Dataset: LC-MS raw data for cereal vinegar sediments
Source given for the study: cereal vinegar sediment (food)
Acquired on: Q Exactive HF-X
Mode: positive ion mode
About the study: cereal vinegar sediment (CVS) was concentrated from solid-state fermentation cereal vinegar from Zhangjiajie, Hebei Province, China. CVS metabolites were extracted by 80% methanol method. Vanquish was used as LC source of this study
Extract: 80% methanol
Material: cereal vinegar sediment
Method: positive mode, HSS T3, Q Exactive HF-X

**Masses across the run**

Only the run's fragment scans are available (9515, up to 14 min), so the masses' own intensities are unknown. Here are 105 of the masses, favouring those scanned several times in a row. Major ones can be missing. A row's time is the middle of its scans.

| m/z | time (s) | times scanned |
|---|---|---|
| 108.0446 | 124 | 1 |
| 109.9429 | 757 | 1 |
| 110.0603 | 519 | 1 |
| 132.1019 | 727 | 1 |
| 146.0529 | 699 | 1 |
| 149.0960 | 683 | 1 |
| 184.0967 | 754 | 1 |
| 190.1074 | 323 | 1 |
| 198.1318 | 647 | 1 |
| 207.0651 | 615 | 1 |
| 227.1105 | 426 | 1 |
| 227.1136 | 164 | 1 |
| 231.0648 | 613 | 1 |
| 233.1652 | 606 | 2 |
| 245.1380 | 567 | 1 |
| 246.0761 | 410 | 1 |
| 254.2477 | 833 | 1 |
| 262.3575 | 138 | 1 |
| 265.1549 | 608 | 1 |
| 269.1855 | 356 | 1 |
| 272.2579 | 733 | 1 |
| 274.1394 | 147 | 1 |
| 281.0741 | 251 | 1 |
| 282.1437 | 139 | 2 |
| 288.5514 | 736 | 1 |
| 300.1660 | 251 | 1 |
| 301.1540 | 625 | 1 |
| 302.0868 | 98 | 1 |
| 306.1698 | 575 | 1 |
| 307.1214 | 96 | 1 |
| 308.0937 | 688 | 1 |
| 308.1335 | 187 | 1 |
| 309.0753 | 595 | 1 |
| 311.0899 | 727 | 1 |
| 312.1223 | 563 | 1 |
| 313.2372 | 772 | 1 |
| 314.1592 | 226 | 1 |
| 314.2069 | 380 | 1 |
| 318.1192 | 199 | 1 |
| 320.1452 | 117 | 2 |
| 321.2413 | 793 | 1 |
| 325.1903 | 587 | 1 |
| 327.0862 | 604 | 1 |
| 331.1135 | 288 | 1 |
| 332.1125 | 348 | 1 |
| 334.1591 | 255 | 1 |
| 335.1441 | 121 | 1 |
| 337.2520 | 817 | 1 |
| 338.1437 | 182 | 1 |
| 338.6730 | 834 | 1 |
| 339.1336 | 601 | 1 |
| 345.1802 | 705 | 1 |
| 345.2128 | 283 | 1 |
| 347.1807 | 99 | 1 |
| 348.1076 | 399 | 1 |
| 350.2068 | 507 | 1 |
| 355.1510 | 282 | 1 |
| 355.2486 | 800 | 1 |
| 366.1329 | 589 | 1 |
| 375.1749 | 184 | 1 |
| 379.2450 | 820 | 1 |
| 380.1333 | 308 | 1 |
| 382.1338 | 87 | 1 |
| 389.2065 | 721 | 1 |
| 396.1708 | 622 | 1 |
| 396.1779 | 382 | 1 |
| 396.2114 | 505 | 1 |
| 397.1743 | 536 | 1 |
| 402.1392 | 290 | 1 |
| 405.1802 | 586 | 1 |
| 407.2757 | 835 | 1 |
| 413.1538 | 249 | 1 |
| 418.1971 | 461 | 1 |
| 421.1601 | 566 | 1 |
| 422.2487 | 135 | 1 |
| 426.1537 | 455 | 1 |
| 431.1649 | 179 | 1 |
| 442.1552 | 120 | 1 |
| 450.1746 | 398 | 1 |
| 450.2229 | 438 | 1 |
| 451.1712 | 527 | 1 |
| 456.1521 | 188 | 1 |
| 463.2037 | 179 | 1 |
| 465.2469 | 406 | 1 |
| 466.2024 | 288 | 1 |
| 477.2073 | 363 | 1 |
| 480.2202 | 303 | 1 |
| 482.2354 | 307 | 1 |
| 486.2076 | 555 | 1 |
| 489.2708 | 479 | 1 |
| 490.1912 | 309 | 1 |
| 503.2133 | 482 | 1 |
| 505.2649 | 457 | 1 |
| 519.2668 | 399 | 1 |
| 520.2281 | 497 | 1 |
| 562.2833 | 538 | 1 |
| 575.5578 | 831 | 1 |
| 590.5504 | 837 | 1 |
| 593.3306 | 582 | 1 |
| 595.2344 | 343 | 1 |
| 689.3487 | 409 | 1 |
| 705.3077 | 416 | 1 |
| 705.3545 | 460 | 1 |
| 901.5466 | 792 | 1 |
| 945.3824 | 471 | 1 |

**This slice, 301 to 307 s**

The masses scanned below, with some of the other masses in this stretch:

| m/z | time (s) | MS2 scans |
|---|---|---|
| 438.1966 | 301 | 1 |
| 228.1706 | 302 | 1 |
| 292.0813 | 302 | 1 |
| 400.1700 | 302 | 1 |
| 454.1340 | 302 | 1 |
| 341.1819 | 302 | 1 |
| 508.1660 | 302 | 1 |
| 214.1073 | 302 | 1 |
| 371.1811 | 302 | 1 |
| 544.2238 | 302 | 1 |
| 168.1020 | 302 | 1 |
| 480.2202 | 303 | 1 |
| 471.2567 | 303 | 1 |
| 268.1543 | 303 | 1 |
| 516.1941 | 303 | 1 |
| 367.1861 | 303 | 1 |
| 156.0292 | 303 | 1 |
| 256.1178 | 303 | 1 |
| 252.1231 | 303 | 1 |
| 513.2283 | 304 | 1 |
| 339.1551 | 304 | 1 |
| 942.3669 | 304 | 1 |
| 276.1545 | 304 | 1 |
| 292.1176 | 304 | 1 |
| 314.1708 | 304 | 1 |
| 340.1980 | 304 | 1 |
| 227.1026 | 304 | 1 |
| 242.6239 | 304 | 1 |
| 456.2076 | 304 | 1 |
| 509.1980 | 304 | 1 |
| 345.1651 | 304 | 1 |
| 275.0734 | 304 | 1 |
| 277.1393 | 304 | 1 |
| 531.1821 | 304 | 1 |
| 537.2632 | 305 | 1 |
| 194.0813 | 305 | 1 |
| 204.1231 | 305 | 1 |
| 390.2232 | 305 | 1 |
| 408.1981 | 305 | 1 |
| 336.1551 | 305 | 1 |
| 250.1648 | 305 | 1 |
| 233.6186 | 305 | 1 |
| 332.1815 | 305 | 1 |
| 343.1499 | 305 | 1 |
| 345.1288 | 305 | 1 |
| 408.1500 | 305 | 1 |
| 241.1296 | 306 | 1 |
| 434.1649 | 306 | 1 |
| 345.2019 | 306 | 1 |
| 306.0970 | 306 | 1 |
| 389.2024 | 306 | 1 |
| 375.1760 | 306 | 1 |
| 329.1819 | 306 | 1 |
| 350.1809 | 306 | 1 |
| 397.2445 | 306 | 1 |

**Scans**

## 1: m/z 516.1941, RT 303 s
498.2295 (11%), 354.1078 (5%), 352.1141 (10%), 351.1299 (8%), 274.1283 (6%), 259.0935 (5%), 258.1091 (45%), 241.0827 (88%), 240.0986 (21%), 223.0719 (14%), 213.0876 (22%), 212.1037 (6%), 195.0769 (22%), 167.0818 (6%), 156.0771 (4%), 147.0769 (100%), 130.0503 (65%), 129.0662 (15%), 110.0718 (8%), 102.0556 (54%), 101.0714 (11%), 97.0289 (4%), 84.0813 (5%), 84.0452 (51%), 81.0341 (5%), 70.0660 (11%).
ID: Fragments with one fitting formula: 147.0769 C5H11N2O3+, 130.0503 C5H8NO3+, 129.0662 C5H9N2O2+, 110.0718 C5H8N3+, 102.0556 C4H8NO2+, 101.0714 C4H9N2O+, 84.0452 C4H6NO+, 70.0660 C4H8N+. Commonly read as 84.0452 (glutamate or glutamine fragment), though other structures fit. Formula: undetermined. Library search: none.

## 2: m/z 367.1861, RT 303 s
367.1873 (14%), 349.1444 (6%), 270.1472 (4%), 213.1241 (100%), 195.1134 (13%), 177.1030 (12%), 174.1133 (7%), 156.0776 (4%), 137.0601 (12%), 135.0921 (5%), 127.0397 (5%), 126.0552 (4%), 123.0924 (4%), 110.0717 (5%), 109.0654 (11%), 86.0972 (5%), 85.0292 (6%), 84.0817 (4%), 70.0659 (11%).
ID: Formula candidates: C18H27N2O6+, score 0.56. The first would be C18H26N2O6 as [M+H]+. If C18H27N2O6+: fragments: 213.1241 C10H17N2O3+, 195.1134 C10H15N2O2+, 177.1030 C10H13N2O+, 174.1133 C8H16NO3+, 137.0601 C8H9O2+, 135.0921 C8H11N2+, 127.0397 C6H7O3+, 126.0552 C6H8NO2+, 123.0924 C7H11N2+, 109.0654 C7H9O+, 86.0972 C5H12N+, 85.0292 C4H5O2+, 84.0817 C5H10N+, 70.0659 C4H8N+. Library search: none.

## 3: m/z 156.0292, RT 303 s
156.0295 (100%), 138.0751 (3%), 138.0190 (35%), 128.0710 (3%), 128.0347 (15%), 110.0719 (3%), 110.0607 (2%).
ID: Ion C6H6NO4+, likely [M+H]+ of C6H5NO4; structure open.
Assigned peaks:
128.0347 C5H6NO3+ (loss of CO)
138.0190 C6H4NO3+ (loss of H2O)
156.0295 precursor

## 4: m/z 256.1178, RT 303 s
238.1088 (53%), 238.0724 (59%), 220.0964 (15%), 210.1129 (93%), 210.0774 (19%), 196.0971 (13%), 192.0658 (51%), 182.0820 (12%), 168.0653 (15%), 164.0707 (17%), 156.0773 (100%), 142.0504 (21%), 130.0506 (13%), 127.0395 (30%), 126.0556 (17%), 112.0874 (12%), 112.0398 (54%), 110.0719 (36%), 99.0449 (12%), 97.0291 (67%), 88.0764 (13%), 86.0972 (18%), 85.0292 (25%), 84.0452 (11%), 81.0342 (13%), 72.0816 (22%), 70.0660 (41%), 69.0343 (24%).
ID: Ion formula C12H18NO5+; adduct and structure open. Class: Carboxylic acids and derivatives.
Assigned peaks:
69.0343 C4H5O+
70.0660 C4H8N+
72.0816 C4H10N+
81.0342 C5H5O+
84.0452 C4H6NO+
85.0292 C4H5O2+
86.0972 C5H12N+
88.0764 C4H10NO+
97.0291 C5H5O2+
99.0449 C5H7O2+
112.0398 C5H6NO2+
126.0556 C6H8NO2+
127.0395 C6H7O3+
130.0506 C5H8NO3+
142.0504 C6H8NO3+
164.0707 C9H10NO2+ (loss of C3H8O3)
168.0653 C8H10NO3+ (loss of C4H8O2)
182.0820 C9H12NO3+ (loss of C3H6O2)
192.0658 C10H10NO3+
196.0971 C10H14NO3+ (loss of C2H4O2)
210.0774 C10H12NO4+ (loss of C2H6O)
210.1129 C11H16NO3+ (loss of CH2O2)
238.1088 C12H16NO4+ (loss of H2O)

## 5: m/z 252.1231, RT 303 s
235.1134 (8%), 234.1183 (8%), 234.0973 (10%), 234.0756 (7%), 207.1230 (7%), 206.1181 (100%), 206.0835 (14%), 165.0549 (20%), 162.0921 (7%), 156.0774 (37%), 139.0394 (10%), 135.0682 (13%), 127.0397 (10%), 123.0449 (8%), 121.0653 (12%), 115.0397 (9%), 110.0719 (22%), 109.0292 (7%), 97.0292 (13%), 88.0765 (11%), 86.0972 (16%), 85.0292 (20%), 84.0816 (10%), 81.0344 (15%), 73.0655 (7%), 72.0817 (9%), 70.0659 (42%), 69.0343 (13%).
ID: Mass differences fit CH2O2 to 206.1181, C2H6O to 206.0835. Fragments with one fitting formula: 139.0394 C7H7O3+, 127.0397 C6H7O3+, 123.0449 C7H7O2+, 121.0653 C8H9O+, 115.0397 C5H7O3+, 110.0719 C5H8N3+, 109.0292 C6H5O2+, 97.0292 C5H5O2+, 88.0765 C4H10NO+, 86.0972 C5H12N+, 85.0292 C4H5O2+, 84.0816 C5H10N+, 81.0344 C5H5O+, 73.0655 C4H9O+, 72.0817 C4H10N+, 70.0659 C4H8N+, 69.0343 C4H5O+. Commonly read as 110.0719 (histidine immonium), 86.0972 (leucine or isoleucine immonium), 70.0659 (proline immonium), though other structures fit. Formula: undetermined. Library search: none.

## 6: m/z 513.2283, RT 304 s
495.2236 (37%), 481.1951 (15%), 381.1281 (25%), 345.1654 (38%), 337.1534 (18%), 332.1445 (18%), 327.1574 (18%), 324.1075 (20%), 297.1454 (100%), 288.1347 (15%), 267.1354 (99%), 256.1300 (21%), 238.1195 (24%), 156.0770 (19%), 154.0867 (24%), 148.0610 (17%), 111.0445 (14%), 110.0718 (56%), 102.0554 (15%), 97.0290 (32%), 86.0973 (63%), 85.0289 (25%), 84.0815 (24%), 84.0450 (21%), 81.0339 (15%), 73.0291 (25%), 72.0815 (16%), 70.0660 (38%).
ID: Fragments with one fitting formula: 156.0770 C6H10N3O2+, 154.0867 C8H12NO2+, 111.0445 C6H7O2+, 110.0718 C5H8N3+, 102.0554 C4H8NO2+, 97.0290 C5H5O2+, 86.0973 C5H12N+, 85.0289 C4H5O2+, 84.0815 C5H10N+, 84.0450 C4H6NO+, 81.0339 C5H5O+, 73.0291 C3H5O2+, 72.0815 C4H10N+, 70.0660 C4H8N+. Commonly read as 110.0718 (histidine immonium), 86.0973 (leucine or isoleucine immonium), 84.0815 (lysine or pipecolate immonium), though other structures fit. Formula: undetermined. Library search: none.

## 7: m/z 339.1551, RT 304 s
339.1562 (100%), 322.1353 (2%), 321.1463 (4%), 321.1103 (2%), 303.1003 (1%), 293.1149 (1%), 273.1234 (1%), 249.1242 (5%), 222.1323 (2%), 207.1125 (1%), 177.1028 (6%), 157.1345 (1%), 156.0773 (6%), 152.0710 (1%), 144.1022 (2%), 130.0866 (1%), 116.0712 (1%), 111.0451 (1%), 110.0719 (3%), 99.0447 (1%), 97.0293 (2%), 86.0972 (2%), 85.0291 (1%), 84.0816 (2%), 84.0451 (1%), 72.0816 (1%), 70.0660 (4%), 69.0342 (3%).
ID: Ion formula probably C16H23N2O6+. This spectrum alone may not be enough to confirm it.
Assigned peaks:
69.0342 C4H5O+
70.0660 C4H8N+
72.0816 C4H10N+
84.0451 C4H6NO+
84.0816 C5H10N+
85.0291 C4H5O2+
86.0972 C5H12N+
97.0293 C5H5O2+
99.0447 C5H7O2+
111.0451 C6H7O2+
116.0712 C5H10NO2+
130.0866 C6H12NO2+
144.1022 C7H14NO2+
152.0710 C8H10NO2+
157.1345 C8H17N2O+
177.1028 C10H13N2O+
249.1242 C13H17N2O3+ (loss of C3H6O3)
293.1149 C14H17N2O5+ (loss of C2H6O)
321.1463 C16H21N2O5+ (loss of H2O)
339.1562 precursor

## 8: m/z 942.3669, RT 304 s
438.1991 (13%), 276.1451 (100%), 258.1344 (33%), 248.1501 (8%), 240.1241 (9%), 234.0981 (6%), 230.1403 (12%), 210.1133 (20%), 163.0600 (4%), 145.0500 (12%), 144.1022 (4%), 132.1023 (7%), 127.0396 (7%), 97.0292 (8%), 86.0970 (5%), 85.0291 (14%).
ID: Fragments with one fitting formula: 145.0500 C6H9O4+, 132.1023 C6H14NO2+, 127.0396 C6H7O3+, 97.0292 C5H5O2+, 85.0291 C4H5O2+. Formula: undetermined. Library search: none.

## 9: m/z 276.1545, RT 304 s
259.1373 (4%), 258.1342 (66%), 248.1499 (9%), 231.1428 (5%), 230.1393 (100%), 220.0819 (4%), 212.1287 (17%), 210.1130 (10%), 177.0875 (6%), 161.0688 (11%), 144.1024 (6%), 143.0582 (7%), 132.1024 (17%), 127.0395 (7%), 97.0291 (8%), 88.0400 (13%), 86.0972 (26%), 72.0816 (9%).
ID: Fragments with one fitting formula: 144.1024 C7H14NO2+, 132.1024 C6H14NO2+, 127.0395 C6H7O3+, 97.0291 C5H5O2+, 88.0400 C3H6NO2+, 86.0972 C5H12N+, 72.0816 C4H10N+. Commonly read as 86.0972 (leucine or isoleucine immonium), though other structures fit. Formula: undetermined. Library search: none.

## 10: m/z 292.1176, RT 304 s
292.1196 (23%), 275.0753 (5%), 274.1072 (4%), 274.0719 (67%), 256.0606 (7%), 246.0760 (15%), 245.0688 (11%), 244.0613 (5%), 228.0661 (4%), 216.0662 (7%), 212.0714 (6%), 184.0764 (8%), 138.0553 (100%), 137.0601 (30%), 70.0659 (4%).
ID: Ion formula probably C15H18NO5+.
Assigned peaks:
70.0659 C4H8N+
137.0601 C8H9O2+
138.0553 C7H8NO2+
184.0764 C12H10NO+
212.0714 C13H10NO2+
216.0662 C12H10NO3+ (loss of C3H8O2)
228.0661 C13H10NO3+
244.0613 C13H10NO4+
245.0688 C13H11NO4+•
292.1196 precursor

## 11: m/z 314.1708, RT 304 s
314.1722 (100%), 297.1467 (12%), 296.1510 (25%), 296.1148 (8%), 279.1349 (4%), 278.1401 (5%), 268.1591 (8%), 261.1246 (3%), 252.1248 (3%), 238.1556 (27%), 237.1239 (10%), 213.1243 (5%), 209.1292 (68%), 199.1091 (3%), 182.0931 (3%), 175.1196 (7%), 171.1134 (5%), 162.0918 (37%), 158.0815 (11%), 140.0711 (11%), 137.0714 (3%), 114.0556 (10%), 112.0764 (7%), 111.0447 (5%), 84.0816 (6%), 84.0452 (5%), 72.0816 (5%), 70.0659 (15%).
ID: Ion C14H24N3O5+, likely [M+H]+ of C14H23N3O5; structure open.
Assigned peaks:
70.0659 C4H8N+
72.0816 C4H10N+
84.0452 C4H6NO+
84.0816 C5H10N+
111.0447 C6H7O2+
112.0764 C6H10NO+
114.0556 C5H8NO2+
137.0714 C7H9N2O+
140.0711 C7H10NO2+
158.0815 C7H12NO3+
162.0918 C10H12NO+
171.1134 C8H15N2O2+
182.0931 C8H12N3O2+
199.1091 C9H15N2O3+
209.1292 C11H17N2O2+
213.1243 C10H17N2O3+
237.1239 C12H17N2O3+ (loss of C2H7NO2)
238.1556 C12H20N3O2+ (loss of C2H4O3)
252.1248 C13H18NO4+ (loss of CH6N2O)
261.1246 C14H17N2O3+ (loss of 2 H2O + NH3)
279.1349 C14H19N2O4+ (loss of H2O + NH3)
297.1467 C14H21N2O5+ (loss of NH3)
314.1722 precursor

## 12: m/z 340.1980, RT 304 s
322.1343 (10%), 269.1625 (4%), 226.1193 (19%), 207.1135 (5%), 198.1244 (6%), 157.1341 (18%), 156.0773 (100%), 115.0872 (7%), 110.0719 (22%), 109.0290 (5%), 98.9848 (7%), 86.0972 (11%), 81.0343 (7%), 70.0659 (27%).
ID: Ion C15H26N5O4+, likely [M+H]+ of C15H25N5O4; structure open.
Assigned peaks:
70.0659 C4H8N+
81.0343 C5H5O+
86.0972 C5H12N+
109.0290 C6H5O2+
110.0719 C5H8N3+
115.0872 C5H11N2O+
156.0773 C6H10N3O2+
157.1341 C8H17N2O+
198.1244 C9H16N3O2+
207.1135 C11H15N2O2+
226.1193 C10H16N3O3+
269.1625 C12H21N4O3+ (loss of C3H5NO)

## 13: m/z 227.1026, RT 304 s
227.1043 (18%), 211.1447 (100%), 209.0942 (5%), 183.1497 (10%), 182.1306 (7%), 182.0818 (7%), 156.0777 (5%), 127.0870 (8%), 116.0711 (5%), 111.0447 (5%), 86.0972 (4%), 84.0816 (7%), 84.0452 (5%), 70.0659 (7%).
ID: Ion C10H15N2O4+, likely [M+H]+ of C10H14N2O4; structure open. Much of the strong signal is not assigned to this ion.

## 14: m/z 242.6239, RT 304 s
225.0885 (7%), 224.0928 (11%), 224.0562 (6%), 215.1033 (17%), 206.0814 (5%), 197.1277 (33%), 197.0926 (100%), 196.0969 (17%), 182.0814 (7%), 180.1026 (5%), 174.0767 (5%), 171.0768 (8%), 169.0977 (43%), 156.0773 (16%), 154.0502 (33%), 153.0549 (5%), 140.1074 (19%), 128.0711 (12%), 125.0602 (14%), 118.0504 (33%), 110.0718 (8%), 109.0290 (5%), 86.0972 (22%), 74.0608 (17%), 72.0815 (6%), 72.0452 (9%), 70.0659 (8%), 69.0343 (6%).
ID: Formula: undetermined. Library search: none.

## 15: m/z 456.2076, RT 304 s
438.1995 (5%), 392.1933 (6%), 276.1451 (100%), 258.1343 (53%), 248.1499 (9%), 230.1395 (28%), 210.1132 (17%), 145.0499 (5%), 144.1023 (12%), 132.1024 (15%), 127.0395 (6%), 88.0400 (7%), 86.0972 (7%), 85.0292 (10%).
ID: Ion formula C18H34NO12+; adduct and structure open.
Assigned peaks:
85.0292 C4H5O2+
86.0972 C5H12N+
88.0400 C3H6NO2+
127.0395 C6H7O3+
132.1024 C6H14NO2+
144.1023 C7H14NO2+
145.0499 C6H9O4+
210.1132 C11H16NO3+
230.1395 C11H20NO4+
248.1499 C11H22NO5+
258.1343 C12H20NO5+
276.1451 C12H22NO6+
392.1933 C17H30NO9+ (loss of CH2O2 + H2O)
438.1995 C18H32NO11+ (loss of H2O)

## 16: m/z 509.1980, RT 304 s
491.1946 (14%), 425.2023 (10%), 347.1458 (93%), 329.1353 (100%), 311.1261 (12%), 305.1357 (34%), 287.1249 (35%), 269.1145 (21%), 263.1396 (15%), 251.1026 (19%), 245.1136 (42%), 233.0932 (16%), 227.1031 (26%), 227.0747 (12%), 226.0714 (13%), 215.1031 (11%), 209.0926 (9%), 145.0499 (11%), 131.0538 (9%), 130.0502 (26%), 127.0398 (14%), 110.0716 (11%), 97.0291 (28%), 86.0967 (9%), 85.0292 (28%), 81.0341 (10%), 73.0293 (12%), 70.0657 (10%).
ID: Ion C20H33N2O13+, likely [M+H]+ of C20H32N2O13; structure open.
Assigned peaks:
70.0657 C4H8N+
73.0293 C3H5O2+
81.0341 C5H5O+
85.0292 C4H5O2+
86.0967 C5H12N+
97.0291 C5H5O2+
127.0398 C6H7O3+
130.0502 C5H8NO3+
145.0499 C6H9O4+
209.0926 C10H13N2O3+
215.1031 C9H15N2O4+
226.0714 C10H12NO5+
227.0747 C17H9N+•
227.1031 C10H15N2O4+
233.0932 C12H13N2O3+
245.1136 C10H17N2O5+
263.1396 C14H19N2O3+
269.1145 C12H17N2O5+
287.1249 C12H19N2O6+
305.1357 C12H21N2O7+
311.1261 C14H19N2O6+
329.1353 C14H21N2O7+
347.1458 C14H23N2O8+
425.2023 C18H33O11+ (loss of C2N2O2)

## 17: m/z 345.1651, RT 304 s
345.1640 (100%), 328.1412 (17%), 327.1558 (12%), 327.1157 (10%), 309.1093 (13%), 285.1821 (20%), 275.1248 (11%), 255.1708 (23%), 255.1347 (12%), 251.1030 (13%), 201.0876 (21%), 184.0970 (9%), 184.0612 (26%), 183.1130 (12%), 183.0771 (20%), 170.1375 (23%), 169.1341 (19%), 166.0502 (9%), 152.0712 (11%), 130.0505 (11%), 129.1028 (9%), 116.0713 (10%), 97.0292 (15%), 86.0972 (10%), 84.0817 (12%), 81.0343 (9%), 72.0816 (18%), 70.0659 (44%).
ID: Ion formula probably C15H25N2O7+. This ion alone may not settle the call.
Assigned peaks:
70.0659 C4H8N+
72.0816 C4H10N+
81.0343 C5H5O+
84.0817 C5H10N+
86.0972 C5H12N+
97.0292 C5H5O2+
116.0713 C5H10NO2+
129.1028 C6H13N2O+
130.0505 C5H8NO3+
152.0712 C8H10NO2+
166.0502 C8H8NO3+
169.1341 C9H17N2O+
183.0771 C8H11N2O3+
183.1130 C9H15N2O2+
184.0612 C8H10NO4+
184.0970 C9H14NO3+
201.0876 C8H13N2O4+
251.1030 C12H15N2O4+
255.1347 C12H19N2O4+ (loss of C3H6O3)
255.1708 C13H23N2O3+ (loss of C2H2O4)
275.1248 C11H19N2O6+ (loss of C4H6O)
327.1558 C15H23N2O6+ (loss of H2O)
328.1412 C15H22NO7+ (loss of NH3)
345.1640 precursor

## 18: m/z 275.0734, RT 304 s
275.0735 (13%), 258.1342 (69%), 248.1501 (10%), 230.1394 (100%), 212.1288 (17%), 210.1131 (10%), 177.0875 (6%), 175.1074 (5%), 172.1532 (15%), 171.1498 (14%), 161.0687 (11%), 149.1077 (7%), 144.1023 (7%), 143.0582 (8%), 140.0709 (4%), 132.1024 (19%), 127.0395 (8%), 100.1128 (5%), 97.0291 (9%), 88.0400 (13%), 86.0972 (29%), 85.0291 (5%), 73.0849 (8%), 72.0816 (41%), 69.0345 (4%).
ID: Fragments with one fitting formula: 97.0291 C5H5O2+, 72.0816 C4H10N+. Formula: undetermined. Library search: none.

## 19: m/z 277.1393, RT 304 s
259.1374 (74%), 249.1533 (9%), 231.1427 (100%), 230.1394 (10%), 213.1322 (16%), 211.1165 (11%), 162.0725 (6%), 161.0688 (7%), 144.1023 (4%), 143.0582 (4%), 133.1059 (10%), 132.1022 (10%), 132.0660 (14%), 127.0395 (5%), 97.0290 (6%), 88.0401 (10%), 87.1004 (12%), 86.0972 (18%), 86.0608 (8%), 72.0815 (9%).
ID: Fragments with one fitting formula: 132.1022 C6H14NO2+, 132.0660 C5H10NO3+, 97.0290 C5H5O2+, 88.0401 C3H6NO2+, 86.0972 C5H12N+, 86.0608 C4H8NO+, 72.0815 C4H10N+. Commonly read as 86.0972 (leucine or isoleucine immonium), though other structures fit. Formula: undetermined. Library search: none.

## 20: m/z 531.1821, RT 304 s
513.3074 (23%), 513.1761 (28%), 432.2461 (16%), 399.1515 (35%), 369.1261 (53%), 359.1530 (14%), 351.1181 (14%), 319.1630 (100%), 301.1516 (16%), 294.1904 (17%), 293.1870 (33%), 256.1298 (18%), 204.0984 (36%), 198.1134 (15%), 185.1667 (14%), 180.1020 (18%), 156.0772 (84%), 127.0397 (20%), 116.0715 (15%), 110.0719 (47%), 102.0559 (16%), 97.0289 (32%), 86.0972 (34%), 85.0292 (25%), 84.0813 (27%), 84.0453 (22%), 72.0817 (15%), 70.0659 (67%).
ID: Fragments with one fitting formula: 156.0772 C6H10N3O2+, 127.0397 C6H7O3+, 116.0715 C5H10NO2+, 110.0719 C5H8N3+, 102.0559 C4H8NO2+, 97.0289 C5H5O2+, 86.0972 C5H12N+, 85.0292 C4H5O2+, 84.0813 C5H10N+, 84.0453 C4H6NO+, 72.0817 C4H10N+, 70.0659 C4H8N+. Commonly read as 110.0719 (histidine immonium), 86.0972 (leucine or isoleucine immonium), 84.0813 (lysine or pipecolate immonium), though other structures fit. Formula: undetermined. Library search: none.

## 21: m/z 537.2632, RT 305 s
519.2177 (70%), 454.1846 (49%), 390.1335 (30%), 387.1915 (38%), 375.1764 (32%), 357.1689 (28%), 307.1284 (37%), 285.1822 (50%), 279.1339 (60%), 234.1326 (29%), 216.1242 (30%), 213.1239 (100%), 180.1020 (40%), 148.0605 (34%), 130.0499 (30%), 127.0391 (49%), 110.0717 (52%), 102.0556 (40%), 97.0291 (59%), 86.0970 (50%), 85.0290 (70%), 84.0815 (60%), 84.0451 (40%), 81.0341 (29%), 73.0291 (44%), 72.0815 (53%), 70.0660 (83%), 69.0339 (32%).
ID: Fragments with one fitting formula: 130.0499 C5H8NO3+, 110.0717 C5H8N3+, 102.0556 C4H8NO2+, 97.0291 C5H5O2+, 86.0970 C5H12N+, 85.0290 C4H5O2+, 84.0815 C5H10N+, 84.0451 C4H6NO+, 81.0341 C5H5O+, 73.0291 C3H5O2+, 72.0815 C4H10N+, 70.0660 C4H8N+, 69.0339 C4H5O+. Commonly read as 110.0717 (histidine immonium), 86.0970 (leucine or isoleucine immonium), 84.0815 (lysine or pipecolate immonium), though other structures fit. Formula: undetermined. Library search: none.

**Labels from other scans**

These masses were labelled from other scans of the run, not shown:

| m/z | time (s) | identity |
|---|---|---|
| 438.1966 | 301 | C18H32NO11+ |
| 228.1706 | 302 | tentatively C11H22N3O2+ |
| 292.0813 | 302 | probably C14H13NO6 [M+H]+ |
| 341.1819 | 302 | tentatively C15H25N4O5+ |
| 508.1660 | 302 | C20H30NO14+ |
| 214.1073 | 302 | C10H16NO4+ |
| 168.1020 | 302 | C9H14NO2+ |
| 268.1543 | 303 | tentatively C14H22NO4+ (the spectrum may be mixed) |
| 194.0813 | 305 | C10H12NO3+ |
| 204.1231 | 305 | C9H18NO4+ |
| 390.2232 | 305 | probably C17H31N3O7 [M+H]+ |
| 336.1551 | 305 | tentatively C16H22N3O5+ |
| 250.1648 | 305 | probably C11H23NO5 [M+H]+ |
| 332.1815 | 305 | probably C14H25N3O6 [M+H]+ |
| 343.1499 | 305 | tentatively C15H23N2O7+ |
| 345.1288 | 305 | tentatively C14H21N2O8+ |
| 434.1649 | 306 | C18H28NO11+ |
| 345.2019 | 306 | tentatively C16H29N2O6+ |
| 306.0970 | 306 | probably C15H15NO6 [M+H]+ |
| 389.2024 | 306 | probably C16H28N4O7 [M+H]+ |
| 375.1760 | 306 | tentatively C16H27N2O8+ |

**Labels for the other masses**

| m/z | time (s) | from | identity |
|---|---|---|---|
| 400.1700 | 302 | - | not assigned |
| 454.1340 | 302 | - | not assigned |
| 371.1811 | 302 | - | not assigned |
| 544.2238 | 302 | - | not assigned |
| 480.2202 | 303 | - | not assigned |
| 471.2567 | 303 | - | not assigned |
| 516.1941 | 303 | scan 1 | not assigned |
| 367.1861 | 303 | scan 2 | not assigned |
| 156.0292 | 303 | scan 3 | probably C6H5NO4 [M+H]+ |
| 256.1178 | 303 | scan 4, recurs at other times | C12H18NO5+ (perhaps background, or a peak's tail) |
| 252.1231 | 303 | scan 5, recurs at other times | not assigned (perhaps background, or a peak's tail) |
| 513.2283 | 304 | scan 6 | not assigned |
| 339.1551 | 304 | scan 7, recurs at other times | tentatively C16H23N2O6+ (perhaps background, or a peak's tail) |
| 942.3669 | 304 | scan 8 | not assigned |
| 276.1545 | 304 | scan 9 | not assigned |
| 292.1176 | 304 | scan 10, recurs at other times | tentatively C15H18NO5+ (perhaps background, or a peak's tail) |
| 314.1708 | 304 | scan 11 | probably C14H23N3O5 [M+H]+ |
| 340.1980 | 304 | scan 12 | probably C15H25N5O4 [M+H]+ |
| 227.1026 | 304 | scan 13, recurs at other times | probably C10H14N2O4 [M+H]+ (the spectrum may be mixed) (perhaps background, or a peak's tail) |
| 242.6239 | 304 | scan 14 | not assigned |
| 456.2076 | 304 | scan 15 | C18H34NO12+ |
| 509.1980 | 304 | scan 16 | probably C20H32N2O13 [M+H]+ |
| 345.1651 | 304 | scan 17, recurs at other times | tentatively C15H25N2O7+ (perhaps background, or a peak's tail) |
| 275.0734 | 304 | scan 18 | not assigned |
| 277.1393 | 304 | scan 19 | not assigned |
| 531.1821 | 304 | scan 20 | not assigned |
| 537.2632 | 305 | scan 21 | not assigned |
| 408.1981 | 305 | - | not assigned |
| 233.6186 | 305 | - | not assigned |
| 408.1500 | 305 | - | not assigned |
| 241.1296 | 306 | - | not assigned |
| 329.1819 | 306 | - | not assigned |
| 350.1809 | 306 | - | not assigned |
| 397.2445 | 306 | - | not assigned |